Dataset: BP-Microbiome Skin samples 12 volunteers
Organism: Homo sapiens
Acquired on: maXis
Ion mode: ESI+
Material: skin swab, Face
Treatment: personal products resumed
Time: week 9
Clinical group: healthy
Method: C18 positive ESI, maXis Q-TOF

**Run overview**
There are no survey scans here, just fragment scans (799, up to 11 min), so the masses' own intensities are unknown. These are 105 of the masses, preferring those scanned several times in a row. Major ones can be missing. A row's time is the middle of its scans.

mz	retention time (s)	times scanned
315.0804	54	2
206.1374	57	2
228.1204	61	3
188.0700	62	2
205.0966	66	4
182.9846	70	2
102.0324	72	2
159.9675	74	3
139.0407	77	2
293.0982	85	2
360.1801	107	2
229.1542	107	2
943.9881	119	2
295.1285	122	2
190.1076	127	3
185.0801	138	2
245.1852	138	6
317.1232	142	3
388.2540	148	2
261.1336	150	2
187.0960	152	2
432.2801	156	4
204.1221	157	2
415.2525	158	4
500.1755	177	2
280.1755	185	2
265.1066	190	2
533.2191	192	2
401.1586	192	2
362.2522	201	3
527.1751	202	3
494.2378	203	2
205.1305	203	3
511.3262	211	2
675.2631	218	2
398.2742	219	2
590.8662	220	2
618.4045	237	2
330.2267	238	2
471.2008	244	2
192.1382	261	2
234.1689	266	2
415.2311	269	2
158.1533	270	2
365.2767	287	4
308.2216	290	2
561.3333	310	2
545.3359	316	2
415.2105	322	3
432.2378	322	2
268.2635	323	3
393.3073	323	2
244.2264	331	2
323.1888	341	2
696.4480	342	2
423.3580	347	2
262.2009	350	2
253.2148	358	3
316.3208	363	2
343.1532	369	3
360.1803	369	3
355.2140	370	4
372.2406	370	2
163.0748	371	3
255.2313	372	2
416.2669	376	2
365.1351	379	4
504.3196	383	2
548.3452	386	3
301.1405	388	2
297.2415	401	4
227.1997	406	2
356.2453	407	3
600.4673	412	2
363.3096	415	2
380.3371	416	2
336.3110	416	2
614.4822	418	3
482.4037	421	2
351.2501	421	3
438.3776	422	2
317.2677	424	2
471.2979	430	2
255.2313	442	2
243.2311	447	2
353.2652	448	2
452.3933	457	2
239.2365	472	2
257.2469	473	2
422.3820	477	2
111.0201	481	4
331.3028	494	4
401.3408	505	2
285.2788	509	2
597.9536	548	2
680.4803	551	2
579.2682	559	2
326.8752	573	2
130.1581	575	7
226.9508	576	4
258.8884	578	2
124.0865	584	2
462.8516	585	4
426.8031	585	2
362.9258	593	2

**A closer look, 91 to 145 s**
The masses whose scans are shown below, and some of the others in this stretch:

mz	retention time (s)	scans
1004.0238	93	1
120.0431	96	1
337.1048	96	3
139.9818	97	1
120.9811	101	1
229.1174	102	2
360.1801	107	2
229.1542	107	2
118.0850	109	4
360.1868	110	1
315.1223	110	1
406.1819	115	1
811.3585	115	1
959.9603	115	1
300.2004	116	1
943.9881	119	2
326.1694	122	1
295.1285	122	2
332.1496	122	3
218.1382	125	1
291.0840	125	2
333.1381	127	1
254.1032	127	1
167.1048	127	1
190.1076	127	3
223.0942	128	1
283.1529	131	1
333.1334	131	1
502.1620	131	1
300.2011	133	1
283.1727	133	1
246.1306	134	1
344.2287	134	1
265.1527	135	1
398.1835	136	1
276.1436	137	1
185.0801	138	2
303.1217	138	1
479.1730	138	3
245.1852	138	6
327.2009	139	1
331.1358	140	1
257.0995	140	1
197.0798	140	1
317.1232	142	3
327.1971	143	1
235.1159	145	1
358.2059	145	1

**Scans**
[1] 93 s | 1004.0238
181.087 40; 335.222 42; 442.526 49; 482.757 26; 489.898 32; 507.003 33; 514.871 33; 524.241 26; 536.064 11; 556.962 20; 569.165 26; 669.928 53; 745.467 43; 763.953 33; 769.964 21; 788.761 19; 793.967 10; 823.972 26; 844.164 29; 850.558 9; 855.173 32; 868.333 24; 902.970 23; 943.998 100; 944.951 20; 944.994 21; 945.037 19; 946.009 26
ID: Neutral losses: C3H9N to 944.951, C2H4O2 to 943.998.

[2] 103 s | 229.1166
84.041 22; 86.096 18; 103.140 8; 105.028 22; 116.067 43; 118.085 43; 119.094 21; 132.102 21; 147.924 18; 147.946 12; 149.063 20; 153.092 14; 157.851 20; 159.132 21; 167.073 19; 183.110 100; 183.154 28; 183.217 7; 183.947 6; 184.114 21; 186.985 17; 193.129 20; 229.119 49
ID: Composition C10H17N2O4+; not identified further. This scan alone may not settle the call.

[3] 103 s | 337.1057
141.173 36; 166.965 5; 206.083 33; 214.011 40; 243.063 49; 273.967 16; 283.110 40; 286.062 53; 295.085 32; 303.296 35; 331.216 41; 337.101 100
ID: Best ion formula, uncertain: C18H18NaO5+. This ion alone may not settle the call. Much of the strong signal is not assigned to this ion.

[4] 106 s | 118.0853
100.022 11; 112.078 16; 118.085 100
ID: Composition C5H12NO2+; not identified further. This scan alone may not settle the call.

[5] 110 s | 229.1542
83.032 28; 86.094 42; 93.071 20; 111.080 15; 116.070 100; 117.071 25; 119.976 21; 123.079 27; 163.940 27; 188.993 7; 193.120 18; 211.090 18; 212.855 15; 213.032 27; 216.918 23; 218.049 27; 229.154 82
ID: Best ion formula, uncertain: C11H21N2O3+.

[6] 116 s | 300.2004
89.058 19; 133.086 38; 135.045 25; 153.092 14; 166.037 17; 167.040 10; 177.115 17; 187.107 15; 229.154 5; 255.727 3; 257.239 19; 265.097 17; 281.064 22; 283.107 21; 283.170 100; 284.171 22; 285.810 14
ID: Composition C12H30NO7+; not identified further. This scan alone may not settle the call.

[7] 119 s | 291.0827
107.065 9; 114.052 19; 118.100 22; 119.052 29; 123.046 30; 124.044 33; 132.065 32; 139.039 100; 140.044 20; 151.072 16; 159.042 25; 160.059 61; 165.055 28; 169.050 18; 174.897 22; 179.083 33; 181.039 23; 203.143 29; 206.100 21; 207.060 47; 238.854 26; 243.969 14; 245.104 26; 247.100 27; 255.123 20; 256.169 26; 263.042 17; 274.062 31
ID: Neutral losses: C5H8O4 to 159.042. Small ions: 132.065 C5H10NO3+.

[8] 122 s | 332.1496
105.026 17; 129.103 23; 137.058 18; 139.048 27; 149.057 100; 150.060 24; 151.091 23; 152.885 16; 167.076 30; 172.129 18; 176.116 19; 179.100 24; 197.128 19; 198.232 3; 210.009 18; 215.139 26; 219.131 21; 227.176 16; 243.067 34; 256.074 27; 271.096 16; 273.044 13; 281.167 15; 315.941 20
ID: Best ion formula, uncertain: C18H22NO5+. This scan alone may not settle the call. Much of the strong signal is not assigned to this ion.

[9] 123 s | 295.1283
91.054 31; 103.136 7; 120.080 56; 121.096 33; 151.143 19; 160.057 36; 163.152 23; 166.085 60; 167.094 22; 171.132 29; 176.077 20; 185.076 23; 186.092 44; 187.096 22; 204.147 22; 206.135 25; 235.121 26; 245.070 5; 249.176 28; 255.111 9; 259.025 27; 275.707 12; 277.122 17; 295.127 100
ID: Composition C14H19N2O5+; not identified further. This scan alone may not settle the call.

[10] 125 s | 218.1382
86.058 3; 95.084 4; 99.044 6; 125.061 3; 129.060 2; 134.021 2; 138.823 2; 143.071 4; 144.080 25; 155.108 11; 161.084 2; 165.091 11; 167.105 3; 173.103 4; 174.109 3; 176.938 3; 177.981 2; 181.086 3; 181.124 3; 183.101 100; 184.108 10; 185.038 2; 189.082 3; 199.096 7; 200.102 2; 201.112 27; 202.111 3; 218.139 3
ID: Likely formula C10H16O4 ([M+NH4]+, ion C10H20NO4+).
Chance of each structure for C10H16O4 [M+NH4]+: 0.32 6,9-dioxo-decanoic acid, CC(=O)CCC(=O)CCCCC(=O)O; 0.05 2-[1-(carboxymethyl)cyclohexyl]acetic acid, O=C(O)CC1(CC(=O)O)CCCCC1; 0.63 other
Annotated peaks: 99.044: C5H7O2+; 155.108: C9H15O2+ (CH5NO2 lost); 165.091: C10H13O2+ (2 H2O + NH3 lost); 183.101: C10H15O3+ (H2O + NH3 lost); 201.112: C10H17O4+ (NH3 lost); 218.139: precursor

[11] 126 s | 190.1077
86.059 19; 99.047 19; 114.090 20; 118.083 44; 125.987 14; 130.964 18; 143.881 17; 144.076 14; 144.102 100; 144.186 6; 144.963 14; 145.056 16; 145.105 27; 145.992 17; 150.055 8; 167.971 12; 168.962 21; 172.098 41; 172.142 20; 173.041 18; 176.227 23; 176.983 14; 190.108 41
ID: Composition C8H16NO4+; not identified further. Much of the strong signal is not assigned to this ion.

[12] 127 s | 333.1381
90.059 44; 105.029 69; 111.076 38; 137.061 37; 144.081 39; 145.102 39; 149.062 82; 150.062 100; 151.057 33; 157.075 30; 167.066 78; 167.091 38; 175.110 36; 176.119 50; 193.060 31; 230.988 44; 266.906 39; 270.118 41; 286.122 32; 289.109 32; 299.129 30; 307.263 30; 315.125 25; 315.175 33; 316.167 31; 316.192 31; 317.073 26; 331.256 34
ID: Neutral losses: H2O to 315.125. Small ions: 145.102 C11H13+, 144.081 C10H10N+.

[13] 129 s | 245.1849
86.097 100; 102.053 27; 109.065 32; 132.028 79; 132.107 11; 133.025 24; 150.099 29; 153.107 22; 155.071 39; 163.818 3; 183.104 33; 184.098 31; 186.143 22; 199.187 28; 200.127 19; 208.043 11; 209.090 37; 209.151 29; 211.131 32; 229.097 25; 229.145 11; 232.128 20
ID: Best ion formula, uncertain: C12H25N2O3+. This scan alone may not settle the call. Much of the strong signal is not assigned to this ion.

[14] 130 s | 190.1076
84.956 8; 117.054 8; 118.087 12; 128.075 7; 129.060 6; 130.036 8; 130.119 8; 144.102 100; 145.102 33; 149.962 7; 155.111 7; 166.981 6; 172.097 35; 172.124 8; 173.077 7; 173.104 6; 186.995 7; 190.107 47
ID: Composition C8H16NO4+; not identified further. This scan alone may not settle the call.
Annotated peaks: 117.054: C5H9O3+ (C3H7NO lost); 118.087: C5H12NO2+ (C3H4O2 lost); 144.102: C7H14NO2+ (CH2O2 lost); 172.097: C8H14NO3+ (H2O lost); 190.107: precursor

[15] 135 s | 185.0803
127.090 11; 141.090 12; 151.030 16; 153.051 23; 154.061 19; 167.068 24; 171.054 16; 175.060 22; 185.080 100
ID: Best ion formula, uncertain: C9H13O4+. May be an in-source fragment.

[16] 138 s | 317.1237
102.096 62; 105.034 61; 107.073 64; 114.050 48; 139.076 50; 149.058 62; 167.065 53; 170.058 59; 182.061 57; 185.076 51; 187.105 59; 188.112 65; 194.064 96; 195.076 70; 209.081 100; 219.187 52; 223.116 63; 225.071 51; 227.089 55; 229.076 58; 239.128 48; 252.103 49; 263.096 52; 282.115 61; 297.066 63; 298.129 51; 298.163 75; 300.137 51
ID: Best ion formula, uncertain: C14H21O8+. This scan alone may not settle the call. Much of the strong signal is not assigned to this ion.

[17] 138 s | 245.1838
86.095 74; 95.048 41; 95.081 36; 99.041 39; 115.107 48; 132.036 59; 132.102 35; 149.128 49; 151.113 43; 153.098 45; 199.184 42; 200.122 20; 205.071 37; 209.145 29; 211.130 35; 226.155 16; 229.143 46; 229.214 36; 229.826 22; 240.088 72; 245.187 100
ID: Composition C12H25N2O3+; not identified further. This scan alone may not settle the call. Much of the strong signal is not assigned to this ion.

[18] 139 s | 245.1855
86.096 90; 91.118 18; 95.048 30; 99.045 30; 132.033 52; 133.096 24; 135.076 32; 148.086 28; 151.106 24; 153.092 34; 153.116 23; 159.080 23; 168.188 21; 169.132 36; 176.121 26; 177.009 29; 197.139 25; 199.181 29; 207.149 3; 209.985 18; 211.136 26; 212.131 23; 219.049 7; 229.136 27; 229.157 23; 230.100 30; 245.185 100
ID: Composition C12H25N2O3+; not identified further. This scan alone may not settle the call.

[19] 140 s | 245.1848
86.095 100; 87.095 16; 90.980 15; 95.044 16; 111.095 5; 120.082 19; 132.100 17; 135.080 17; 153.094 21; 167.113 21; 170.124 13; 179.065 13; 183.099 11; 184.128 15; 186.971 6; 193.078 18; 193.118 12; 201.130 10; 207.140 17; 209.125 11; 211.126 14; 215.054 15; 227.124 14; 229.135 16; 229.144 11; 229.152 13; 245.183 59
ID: Best ion formula, uncertain: C12H25N2O3+. Much of the strong signal is not assigned to this ion.

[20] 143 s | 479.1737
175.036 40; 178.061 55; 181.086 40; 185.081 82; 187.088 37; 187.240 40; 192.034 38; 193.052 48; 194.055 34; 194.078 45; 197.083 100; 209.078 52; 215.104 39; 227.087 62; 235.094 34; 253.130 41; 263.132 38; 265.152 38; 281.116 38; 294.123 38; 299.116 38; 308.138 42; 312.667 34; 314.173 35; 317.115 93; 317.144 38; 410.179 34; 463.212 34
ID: Composition C20H31O13+; not identified further. This scan alone may not settle the call. Much of the strong signal is not assigned to this ion.

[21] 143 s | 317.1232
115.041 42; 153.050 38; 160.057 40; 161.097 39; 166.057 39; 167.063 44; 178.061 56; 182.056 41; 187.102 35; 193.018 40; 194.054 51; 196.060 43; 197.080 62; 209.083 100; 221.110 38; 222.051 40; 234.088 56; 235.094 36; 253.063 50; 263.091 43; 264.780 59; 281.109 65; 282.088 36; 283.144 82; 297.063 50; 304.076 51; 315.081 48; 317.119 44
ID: Best ion formula, uncertain: C14H21O8+. This scan alone may not settle the call. Much of the strong signal is not assigned to this ion.

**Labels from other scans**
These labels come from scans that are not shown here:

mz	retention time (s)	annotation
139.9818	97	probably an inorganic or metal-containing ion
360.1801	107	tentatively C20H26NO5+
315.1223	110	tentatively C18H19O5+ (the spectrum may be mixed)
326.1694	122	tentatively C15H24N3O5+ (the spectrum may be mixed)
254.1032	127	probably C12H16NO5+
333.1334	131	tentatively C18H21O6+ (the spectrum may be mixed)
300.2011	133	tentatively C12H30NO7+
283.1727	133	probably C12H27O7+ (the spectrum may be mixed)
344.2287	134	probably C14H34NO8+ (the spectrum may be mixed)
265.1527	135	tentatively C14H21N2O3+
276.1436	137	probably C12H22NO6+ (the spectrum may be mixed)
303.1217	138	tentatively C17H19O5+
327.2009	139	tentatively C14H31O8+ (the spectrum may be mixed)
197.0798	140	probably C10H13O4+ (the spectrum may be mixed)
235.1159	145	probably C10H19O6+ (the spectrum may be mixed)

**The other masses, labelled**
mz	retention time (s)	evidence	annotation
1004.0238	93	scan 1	not assigned
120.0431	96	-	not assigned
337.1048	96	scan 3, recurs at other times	tentatively C18H18NaO5+ (the spectrum may be mixed) (perhaps background, or a peak's tail)
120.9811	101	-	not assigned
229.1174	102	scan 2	probably C10H17N2O4+
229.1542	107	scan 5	tentatively C11H21N2O3+
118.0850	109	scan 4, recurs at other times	probably C5H12NO2+ (perhaps background, or a peak's tail)
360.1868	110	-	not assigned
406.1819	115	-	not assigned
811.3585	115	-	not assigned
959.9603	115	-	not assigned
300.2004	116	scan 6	probably C12H30NO7+
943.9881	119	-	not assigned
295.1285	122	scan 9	probably C14H19N2O5+
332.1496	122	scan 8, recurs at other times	tentatively C18H22NO5+ (the spectrum may be mixed) (perhaps background, or a peak's tail)
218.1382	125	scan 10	probably C10H16O4 [M+NH4]+
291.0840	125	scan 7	not assigned
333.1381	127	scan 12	not assigned
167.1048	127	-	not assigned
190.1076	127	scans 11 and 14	probably C8H16NO4+ (the spectrum may be mixed)
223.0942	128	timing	probably [M+Na]+ of the molecule that gives 218.1382 (C10H16O4)
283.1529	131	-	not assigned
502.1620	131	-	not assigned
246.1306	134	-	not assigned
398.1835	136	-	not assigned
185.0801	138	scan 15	tentatively C9H13O4+
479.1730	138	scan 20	probably C20H31O13+ (the spectrum may be mixed)
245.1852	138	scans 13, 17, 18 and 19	tentatively C12H25N2O3+ (the spectrum may be mixed)
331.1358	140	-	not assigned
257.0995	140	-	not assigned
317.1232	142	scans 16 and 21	tentatively C14H21O8+ (the spectrum may be mixed)
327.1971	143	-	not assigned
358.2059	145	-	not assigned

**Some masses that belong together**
- At 125 s, 2 masses probably come from one molecule, C10H16O4: 218.1382 [M+NH4]+ and 223.0942 [M+Na]+.